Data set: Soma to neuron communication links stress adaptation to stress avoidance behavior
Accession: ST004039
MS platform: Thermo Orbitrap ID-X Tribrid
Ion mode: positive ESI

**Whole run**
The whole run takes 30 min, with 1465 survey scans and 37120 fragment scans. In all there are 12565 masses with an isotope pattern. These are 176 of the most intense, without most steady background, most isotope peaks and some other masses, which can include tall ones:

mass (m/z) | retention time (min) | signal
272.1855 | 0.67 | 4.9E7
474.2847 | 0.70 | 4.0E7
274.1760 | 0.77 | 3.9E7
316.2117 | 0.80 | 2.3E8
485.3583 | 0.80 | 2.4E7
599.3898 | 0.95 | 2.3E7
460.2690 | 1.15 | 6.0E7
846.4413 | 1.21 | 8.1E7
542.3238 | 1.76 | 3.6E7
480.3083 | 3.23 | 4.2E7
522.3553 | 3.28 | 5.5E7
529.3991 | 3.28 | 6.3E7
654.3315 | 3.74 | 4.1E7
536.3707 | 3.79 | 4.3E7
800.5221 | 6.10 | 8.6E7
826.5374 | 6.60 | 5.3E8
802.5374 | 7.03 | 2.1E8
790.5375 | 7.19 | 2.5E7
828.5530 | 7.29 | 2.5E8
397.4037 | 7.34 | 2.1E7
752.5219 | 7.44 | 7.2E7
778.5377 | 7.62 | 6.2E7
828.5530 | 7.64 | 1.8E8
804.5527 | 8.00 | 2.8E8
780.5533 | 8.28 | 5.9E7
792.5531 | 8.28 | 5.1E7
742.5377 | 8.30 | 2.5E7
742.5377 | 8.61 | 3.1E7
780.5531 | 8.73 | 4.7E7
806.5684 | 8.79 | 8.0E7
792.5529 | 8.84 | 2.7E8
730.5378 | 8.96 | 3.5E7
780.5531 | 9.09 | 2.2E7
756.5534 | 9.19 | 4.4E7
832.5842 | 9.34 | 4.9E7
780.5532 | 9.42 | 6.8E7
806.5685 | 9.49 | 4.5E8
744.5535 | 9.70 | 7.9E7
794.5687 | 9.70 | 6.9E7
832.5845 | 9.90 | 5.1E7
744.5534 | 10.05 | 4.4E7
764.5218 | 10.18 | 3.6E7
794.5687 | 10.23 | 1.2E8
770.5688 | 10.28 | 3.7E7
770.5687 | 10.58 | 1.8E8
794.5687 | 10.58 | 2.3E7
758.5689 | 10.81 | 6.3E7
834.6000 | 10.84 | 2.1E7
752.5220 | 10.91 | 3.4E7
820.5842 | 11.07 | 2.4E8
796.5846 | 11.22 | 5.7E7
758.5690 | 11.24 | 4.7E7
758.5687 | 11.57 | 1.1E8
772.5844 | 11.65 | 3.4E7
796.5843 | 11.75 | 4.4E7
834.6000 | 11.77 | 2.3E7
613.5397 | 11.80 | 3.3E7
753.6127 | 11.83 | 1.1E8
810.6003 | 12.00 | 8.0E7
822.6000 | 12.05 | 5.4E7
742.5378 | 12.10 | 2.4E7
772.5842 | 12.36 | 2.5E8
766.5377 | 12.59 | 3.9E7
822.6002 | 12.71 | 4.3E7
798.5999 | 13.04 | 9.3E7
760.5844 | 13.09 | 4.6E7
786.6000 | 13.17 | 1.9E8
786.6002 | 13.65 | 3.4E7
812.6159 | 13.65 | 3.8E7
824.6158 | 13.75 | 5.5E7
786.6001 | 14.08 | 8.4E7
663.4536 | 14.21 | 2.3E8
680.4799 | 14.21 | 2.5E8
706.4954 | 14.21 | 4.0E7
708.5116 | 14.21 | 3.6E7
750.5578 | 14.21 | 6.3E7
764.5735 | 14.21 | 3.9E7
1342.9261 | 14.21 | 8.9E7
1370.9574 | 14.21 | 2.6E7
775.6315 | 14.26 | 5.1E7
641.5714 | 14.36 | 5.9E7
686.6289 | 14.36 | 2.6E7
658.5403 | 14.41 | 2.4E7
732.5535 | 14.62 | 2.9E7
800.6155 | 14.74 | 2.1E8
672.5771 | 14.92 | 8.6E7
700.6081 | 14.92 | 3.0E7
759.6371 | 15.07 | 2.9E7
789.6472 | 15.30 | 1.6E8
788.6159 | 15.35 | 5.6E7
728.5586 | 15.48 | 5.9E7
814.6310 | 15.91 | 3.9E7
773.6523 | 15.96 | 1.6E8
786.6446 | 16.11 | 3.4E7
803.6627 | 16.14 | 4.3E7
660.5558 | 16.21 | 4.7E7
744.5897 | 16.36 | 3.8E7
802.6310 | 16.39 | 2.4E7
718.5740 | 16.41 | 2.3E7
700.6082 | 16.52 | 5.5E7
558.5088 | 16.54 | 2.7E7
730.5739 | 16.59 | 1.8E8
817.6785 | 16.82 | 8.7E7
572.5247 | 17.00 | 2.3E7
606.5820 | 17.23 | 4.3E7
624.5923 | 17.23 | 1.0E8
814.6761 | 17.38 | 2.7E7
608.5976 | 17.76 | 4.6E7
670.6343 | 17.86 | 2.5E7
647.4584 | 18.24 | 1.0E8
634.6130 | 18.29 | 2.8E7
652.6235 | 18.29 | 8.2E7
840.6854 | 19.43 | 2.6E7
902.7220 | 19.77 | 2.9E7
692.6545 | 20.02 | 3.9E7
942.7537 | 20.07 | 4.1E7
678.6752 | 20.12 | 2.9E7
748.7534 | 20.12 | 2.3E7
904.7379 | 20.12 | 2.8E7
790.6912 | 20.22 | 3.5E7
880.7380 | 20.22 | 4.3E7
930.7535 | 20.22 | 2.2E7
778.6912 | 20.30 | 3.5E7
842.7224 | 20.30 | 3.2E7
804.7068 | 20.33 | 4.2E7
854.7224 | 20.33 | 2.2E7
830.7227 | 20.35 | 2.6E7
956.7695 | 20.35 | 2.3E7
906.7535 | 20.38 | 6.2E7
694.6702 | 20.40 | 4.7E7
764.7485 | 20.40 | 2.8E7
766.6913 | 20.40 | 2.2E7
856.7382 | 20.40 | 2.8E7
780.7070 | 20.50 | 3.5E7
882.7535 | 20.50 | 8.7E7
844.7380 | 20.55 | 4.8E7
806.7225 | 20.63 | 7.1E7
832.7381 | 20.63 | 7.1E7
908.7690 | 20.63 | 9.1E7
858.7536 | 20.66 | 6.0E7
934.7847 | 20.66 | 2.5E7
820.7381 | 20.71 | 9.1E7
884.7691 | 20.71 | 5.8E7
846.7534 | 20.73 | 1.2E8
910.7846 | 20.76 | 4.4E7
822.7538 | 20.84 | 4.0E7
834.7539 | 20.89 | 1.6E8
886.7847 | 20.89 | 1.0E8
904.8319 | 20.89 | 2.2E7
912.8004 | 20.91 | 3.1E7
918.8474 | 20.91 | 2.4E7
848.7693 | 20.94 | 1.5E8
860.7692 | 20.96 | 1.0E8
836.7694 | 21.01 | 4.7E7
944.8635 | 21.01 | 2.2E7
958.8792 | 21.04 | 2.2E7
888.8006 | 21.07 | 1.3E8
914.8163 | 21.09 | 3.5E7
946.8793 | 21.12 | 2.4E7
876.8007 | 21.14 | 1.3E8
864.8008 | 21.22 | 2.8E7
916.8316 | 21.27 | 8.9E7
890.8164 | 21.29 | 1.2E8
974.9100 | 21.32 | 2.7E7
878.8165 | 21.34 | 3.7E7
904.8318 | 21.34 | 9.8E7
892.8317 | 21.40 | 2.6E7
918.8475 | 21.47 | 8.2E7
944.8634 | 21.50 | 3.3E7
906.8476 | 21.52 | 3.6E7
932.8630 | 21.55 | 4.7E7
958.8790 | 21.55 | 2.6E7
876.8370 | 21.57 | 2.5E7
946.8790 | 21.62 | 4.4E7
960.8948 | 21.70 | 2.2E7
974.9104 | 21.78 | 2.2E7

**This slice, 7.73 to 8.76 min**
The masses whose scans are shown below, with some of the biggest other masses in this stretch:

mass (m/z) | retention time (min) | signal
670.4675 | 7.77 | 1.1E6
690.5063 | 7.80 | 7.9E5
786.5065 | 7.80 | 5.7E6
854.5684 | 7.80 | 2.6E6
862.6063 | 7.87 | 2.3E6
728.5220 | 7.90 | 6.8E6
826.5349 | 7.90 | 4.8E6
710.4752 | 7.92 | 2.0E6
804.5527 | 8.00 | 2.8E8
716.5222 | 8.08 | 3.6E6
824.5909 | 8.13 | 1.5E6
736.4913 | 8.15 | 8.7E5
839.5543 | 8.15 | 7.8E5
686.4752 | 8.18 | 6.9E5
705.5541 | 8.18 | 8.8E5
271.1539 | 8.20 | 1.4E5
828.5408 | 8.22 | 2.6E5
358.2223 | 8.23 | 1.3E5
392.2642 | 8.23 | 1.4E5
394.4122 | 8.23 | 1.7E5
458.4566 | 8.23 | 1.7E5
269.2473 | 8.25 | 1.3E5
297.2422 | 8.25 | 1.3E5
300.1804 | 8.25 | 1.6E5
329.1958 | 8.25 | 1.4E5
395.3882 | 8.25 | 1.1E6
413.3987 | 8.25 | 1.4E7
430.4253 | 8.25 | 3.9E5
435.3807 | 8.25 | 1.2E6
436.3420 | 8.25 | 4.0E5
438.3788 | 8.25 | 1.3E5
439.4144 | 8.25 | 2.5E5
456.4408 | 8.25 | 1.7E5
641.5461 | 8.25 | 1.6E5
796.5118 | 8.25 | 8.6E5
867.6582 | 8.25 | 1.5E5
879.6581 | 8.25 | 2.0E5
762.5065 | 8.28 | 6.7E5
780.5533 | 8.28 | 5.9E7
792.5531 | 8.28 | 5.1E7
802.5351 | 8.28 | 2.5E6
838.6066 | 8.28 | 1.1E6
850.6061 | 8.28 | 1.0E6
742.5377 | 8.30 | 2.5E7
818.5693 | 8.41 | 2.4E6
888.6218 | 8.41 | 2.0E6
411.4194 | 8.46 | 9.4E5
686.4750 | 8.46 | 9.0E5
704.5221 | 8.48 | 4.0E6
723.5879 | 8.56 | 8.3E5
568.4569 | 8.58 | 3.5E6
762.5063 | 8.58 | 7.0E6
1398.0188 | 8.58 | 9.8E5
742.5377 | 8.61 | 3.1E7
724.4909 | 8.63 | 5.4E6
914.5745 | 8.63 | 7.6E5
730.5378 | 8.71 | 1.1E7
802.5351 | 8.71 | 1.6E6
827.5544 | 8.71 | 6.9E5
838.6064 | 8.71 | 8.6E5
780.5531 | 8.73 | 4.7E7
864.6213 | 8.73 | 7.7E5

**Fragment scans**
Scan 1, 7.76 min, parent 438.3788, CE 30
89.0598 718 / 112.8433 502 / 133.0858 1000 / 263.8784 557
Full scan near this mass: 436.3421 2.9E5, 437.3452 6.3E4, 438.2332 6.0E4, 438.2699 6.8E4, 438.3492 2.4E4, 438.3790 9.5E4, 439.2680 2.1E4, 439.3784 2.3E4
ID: Tentative composition C23H52NO6+. The spectrum may be mixed.
Possible structures for C23H48O6 [M+NH4]+ (probability):
  2-[2-[2-[2-(2-tridecoxyethoxy)ethoxy]ethoxy]ethoxy]ethanol, CCCCCCCCCCCCCOCCOCCOCCOCCOCCO: 0.15
  not listed: 0.85

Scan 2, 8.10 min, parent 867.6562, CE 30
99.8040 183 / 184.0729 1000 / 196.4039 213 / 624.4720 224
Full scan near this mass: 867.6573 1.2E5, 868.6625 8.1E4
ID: Tentative composition C49H92N2O8P+.
Fragment ions:
  m/z 184.0729 C5H15NO4P+
  m/z 624.4720 C36H67NO5P+

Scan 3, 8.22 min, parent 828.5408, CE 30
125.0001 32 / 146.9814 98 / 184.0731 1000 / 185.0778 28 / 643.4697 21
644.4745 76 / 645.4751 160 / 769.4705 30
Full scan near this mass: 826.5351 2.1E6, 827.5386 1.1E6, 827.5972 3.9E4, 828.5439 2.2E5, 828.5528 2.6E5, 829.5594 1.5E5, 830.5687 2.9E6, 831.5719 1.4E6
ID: Tentatively CCCCCC=CCC1C(=CC2OC2CCCC(=O)OC(COC(=O)CCCCCCCCCCCCCCC)COP(=O)([O-])OCC[N+](C)(C)C)C(=O)CC1O or a related isomer (C44H78NO11P, [M+H]+). Class: Glycerophospholipids. The spectrum may be mixed.
Possible structures for C44H78NO11P [M+H]+ (probability):
  CCCCCC=CCC1C(=CC2OC2CCCC(=O)OC(COC(=O)CCCCCCCCCCCCCCC)COP(=O)([O-])OCC[N+](C)(C)C)C(=O)CC1O: 0.42
  CCCCCCC=CCCCCCCCC(=O)OCC(COP(=O)([O-])OCC[N+](C)(C)C)OC(=O)CCCC=CCC1C(O)CC(=O)C1C=CC(O)CCCCC: 0.04
  CCCCCCC=CCCCCCCCC(=O)OC(COC(=O)CCCC=CCC1C(O)CC(=O)C1C=CC(O)CCCCC)COP(=O)([O-])OCC[N+](C)(C)C: 0.04
  not listed: 0.50
Fragment ions:
  m/z 184.0731 C5H15NO4P+
  m/z 645.4751 C42H63NO4+•

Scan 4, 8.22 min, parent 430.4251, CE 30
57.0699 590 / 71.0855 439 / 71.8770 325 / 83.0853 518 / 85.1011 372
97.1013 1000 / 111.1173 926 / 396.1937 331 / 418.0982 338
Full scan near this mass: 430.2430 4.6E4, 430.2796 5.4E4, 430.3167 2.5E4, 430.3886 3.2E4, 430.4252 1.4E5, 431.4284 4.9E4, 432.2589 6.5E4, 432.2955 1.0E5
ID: Tentative composition C26H56NO3+. The spectrum may be mixed.
Fragment ions:
  m/z 57.0699 C4H9+
  m/z 71.0855 C5H11+
  m/z 83.0853 C6H11+
  m/z 85.1011 C6H13+
  m/z 97.1013 C7H13+
  m/z 111.1173 C8H15+

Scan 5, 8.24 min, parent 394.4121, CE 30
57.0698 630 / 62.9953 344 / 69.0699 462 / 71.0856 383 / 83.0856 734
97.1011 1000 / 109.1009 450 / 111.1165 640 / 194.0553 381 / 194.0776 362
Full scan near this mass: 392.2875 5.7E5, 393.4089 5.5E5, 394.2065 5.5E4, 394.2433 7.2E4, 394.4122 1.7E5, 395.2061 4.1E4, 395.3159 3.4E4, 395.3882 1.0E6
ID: Tentative composition C27H53O+. What was isolated is the M+1 isotope of that ion.

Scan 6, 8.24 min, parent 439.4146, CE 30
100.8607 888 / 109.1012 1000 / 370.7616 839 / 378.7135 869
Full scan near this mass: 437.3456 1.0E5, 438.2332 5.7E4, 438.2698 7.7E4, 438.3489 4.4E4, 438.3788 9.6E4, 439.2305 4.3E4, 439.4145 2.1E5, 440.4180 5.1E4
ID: Tentative composition C28H55O3+. This ion alone may not settle the call. Much of the strong signal is not assigned to this ion.

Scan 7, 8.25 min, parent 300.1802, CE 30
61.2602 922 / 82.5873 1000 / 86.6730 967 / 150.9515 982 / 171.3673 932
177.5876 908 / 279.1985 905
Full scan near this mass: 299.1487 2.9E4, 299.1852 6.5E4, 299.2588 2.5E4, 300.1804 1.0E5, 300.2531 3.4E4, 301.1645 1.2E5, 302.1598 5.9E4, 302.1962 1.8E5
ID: Tentative composition C15H26NO5+. This ion alone may not settle the call. Much of the strong signal is not assigned to this ion.

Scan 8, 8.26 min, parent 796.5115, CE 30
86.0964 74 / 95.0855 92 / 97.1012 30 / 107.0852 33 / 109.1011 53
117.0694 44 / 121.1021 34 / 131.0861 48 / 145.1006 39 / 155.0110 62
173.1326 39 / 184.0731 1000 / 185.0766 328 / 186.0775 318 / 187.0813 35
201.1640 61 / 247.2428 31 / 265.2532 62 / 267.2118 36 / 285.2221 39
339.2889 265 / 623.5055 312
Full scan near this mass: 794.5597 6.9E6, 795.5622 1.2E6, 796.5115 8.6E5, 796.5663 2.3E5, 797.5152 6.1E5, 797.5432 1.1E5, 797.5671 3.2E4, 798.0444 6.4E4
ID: Likely formula C43H74NO10P ([M+H]+, ion C43H75NO10P+).
Fragment ions:
  m/z 86.0964 C5H12N+
  m/z 95.0855 C7H11+
  m/z 109.1011 C8H13+
  m/z 117.0694 C9H9+
  m/z 131.0861 C10H11+
  m/z 155.0110 C3H8O5P+
  m/z 184.0731 C5H15NO4P+
  m/z 201.1640 C15H21+
  m/z 339.2889 C21H39O3+

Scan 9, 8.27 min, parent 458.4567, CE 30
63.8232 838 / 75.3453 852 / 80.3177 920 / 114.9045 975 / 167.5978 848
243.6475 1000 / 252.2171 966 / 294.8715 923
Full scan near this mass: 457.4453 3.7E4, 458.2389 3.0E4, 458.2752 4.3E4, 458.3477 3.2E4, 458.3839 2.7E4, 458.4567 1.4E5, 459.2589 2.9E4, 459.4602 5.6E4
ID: Tentative composition C28H60NO3+. A better scan would help confirm this. Much of the strong signal is not assigned to this ion.

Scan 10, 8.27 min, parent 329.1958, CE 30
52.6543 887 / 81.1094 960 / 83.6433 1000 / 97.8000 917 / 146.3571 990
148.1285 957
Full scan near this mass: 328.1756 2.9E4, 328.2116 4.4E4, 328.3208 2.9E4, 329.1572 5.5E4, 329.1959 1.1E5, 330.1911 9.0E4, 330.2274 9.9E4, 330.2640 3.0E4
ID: Tentative composition C17H29O6+. This ion alone may not settle the call. Much of the strong signal is not assigned to this ion.

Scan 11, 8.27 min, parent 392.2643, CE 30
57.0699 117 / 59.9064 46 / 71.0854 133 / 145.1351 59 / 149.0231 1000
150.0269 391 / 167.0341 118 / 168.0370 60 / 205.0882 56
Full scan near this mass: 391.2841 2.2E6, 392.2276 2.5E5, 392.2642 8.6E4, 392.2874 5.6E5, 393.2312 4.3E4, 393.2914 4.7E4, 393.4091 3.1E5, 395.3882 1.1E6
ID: Tentative composition C19H38NO7+. This ion alone may not settle the call. The spectrum may be mixed.
Fragment ions:
  m/z 57.0699 C4H9+
  m/z 71.0854 C5H11+
  m/z 149.0231 C8H5O3+
  m/z 167.0341 C8H7O4+

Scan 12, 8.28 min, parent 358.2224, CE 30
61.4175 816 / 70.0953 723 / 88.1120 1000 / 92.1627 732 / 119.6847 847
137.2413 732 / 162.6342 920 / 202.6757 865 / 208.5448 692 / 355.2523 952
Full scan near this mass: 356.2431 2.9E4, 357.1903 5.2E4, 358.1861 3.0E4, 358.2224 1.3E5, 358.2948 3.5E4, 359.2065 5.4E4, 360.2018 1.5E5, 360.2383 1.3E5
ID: Tentative composition C18H32NO6+. This ion alone may not settle the call. Much of the strong signal is not assigned to this ion.

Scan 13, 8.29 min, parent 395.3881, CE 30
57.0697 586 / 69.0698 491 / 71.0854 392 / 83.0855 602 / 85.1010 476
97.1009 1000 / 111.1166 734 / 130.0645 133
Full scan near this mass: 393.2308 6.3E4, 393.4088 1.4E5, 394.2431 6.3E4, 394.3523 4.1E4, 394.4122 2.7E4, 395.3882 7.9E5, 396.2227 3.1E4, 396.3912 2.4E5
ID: Comes out with scan 4, and together they fit one molecule, C26H52O3, as [M+NH4]+ there and [M+H-H2O]+ here. So this ion is probably C26H51O2+.
Fragment ions:
  m/z 57.0697 C4H9+
  m/z 69.0698 C5H9+
  m/z 71.0854 C5H11+
  m/z 83.0855 C6H11+
  m/z 85.1010 C6H13+
  m/z 97.1009 C7H13+
  m/z 111.1166 C8H15+

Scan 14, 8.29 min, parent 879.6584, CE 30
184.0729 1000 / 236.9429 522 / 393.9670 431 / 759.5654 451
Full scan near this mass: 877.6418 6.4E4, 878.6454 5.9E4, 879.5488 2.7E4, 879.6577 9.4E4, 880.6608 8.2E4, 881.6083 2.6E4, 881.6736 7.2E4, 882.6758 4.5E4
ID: Likely formula C50H88NO8P ([M+NH4]+, ion C50H92N2O8P+).
Fragment ions:
  m/z 184.0729 C5H15NO4P+
  m/z 759.5654 C46H80O6P+

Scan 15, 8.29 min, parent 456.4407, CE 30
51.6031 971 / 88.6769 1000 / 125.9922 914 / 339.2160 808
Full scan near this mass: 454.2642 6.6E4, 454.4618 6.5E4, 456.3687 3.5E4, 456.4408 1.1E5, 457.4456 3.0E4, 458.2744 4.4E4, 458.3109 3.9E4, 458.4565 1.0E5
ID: Composition C28H58NO3+; not identified further. A better scan would help confirm this. Much of the strong signal is not assigned to this ion.

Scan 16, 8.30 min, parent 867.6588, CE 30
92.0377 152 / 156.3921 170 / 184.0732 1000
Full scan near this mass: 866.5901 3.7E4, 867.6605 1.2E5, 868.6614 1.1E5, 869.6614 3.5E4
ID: Tentative composition C49H92N2O8P+.
Fragment ions:
  m/z 184.0732 C5H15NO4P+

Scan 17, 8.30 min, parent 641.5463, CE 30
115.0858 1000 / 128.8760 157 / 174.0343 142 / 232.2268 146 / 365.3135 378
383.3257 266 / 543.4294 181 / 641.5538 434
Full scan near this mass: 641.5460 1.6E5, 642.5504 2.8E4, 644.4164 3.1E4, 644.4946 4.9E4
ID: Likely formula C37H72N2O6 ([M+H]+, ion C37H73N2O6+). Class: Carboxylic acids and derivatives. A better scan would help confirm this.
Possible structures for C37H72N2O6 [M+H]+ (probability):
  CC(C)CCCCCCCCCCCC(CC(=O)NC(CCCN)C(=O)O)OC(=O)CC(O)CCCCCCCCCC(C)C (in silico): 0.10
  CC(C)CCCCCCCCCCCC(O)CC(=O)NC(CCCN)C(=O)OC(CCCCCCCCCC(C)C)CC(=O)O (in silico): 0.03
  not listed: 0.87
Fragment ions:
  m/z 115.0858 C5H11N2O+
  m/z 232.2268 C13H30NO2+
  m/z 383.3257 C22H43N2O3+

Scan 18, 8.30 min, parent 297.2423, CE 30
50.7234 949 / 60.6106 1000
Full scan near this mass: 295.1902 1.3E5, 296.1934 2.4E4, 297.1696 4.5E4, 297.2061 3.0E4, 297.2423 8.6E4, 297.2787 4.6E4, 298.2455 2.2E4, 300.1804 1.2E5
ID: Tentative composition C18H33O3+. A better scan would help confirm this. Much of the strong signal is not assigned to this ion. The spectrum may be mixed.

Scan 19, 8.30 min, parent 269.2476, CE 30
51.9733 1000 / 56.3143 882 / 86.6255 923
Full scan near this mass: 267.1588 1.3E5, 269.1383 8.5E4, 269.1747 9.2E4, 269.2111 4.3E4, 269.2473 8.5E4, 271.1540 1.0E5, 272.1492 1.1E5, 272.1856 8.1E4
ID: Tentative composition C17H33O2+. A better scan would help confirm this. Much of the strong signal is not assigned to this ion. The spectrum may be mixed.

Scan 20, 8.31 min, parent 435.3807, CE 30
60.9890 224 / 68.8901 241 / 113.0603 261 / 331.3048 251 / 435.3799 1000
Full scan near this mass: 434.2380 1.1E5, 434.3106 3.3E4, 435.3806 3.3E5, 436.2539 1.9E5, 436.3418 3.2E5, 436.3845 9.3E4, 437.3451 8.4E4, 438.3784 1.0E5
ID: Appears at about the same time as scan 4, and the two masses fit one molecule, C26H52O3, as [M+NH4]+ there and [M+Na]+ here. So this ion is probably C26H52NaO3+.

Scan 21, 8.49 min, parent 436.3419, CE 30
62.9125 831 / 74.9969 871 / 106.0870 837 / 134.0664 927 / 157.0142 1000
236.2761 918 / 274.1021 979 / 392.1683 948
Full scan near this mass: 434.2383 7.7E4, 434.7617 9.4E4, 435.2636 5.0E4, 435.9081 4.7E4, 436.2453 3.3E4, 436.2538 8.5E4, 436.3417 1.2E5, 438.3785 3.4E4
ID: Tentative composition C26H46NO4+. A better scan would help confirm this. Much of the strong signal is not assigned to this ion. The spectrum may be mixed.

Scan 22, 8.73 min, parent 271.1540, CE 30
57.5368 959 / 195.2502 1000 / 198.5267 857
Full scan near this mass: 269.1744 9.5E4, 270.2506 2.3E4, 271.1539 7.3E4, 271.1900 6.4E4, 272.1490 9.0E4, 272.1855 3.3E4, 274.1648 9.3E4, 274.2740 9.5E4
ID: Tentative composition C14H23O5+. This ion alone may not settle the call. Much of the strong signal is not assigned to this ion.

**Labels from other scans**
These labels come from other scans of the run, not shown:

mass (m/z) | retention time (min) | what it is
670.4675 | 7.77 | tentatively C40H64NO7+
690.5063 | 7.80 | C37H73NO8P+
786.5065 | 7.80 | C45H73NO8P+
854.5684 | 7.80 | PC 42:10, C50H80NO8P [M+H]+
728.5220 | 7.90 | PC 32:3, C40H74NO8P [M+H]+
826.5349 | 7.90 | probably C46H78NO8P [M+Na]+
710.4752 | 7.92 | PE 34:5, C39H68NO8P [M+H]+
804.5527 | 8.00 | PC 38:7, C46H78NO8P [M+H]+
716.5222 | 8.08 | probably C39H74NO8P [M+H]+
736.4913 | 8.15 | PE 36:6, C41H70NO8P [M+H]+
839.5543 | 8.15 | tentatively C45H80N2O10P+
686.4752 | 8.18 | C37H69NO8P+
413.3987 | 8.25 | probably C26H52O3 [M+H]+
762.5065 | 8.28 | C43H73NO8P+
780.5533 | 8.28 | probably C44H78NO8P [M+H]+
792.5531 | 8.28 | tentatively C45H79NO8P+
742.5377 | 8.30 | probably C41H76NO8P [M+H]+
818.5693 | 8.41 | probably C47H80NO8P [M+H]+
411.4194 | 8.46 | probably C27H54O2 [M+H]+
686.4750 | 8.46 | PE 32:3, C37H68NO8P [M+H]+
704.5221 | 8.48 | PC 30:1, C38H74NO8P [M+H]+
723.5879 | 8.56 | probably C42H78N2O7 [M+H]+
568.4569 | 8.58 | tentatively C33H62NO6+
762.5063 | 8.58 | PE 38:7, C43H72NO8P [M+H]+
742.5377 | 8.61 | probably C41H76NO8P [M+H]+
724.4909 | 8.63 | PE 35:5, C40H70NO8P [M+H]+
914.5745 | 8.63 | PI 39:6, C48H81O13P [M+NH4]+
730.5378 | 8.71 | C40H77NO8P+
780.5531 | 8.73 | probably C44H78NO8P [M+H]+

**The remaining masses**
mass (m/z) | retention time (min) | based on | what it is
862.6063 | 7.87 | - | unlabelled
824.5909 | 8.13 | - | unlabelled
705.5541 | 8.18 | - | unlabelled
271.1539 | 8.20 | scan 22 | tentatively C14H23O5+ (the spectrum may be mixed)
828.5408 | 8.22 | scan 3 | tentatively CCCCCC=CCC1C(=CC2OC2CCCC(=O)OC(COC(=O)CCCCCCCCCCCCCCC)COP(=O)([O-])OCC[N+](C)(C)C)C(=O)CC1O or an isomer, C44H78NO11P [M+H]+ (the spectrum may be mixed)
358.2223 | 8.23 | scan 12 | tentatively C18H32NO6+ (the spectrum may be mixed)
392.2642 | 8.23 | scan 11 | tentatively C19H38NO7+ (the spectrum may be mixed)
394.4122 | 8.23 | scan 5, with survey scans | probably an isotope peak of 393.4090
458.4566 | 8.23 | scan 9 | tentatively C28H60NO3+ (the spectrum may be mixed)
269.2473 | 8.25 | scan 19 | tentatively C17H33O2+ (the spectrum may be mixed)
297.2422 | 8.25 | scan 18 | tentatively C18H33O3+ (the spectrum may be mixed)
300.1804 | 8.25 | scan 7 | tentatively C15H26NO5+ (the spectrum may be mixed)
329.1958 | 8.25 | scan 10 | tentatively C17H29O6+ (the spectrum may be mixed)
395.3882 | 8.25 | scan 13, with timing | probably [M+H-H2O]+ of the molecule that gives 413.3987 (C26H52O3)
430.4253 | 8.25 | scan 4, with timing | probably [M+NH4]+ of the molecule that gives 413.3987 (C26H52O3)
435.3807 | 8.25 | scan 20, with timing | probably [M+Na]+ of the molecule that gives 413.3987 (C26H52O3)
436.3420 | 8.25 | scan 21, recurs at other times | tentatively C26H46NO4+ (the spectrum may be mixed) (perhaps background, or a peak's tail)
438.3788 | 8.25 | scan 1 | tentatively C23H52NO6+ (the spectrum may be mixed)
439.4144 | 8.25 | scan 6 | tentatively C28H55O3+ (the spectrum may be mixed)
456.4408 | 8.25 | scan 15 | probably C28H58NO3+ (the spectrum may be mixed)
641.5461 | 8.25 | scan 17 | probably C37H72N2O6 [M+H]+
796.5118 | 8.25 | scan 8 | probably C43H74NO10P [M+H]+
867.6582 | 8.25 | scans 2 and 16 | tentatively C49H92N2O8P+
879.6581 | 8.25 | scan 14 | probably C50H88NO8P [M+NH4]+
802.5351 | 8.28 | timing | probably [M+Na]+ of the molecule that gives 780.5533 (C44H78NO8P)
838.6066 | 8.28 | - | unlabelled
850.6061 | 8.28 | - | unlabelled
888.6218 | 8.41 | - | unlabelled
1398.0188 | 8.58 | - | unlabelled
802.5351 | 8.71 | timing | probably [M+Na]+ of the molecule that gives 780.5531 (C44H78NO8P)
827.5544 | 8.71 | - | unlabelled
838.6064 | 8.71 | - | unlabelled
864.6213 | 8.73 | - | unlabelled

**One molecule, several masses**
- At 8.25 min, 4 masses probably come from one molecule, C26H52O3: 413.3987 [M+H]+, 435.3807 [M+Na]+, 430.4253 [M+NH4]+ and 395.3882 [M+H-H2O]+.
- At 8.28 min, 2 masses probably come from one molecule, C44H78NO8P: 780.5533 [M+H]+ and 802.5351 [M+Na]+.
- At 8.73 min, 2 masses probably come from one molecule, C44H78NO8P: 780.5531 [M+H]+ and 802.5351 [M+Na]+.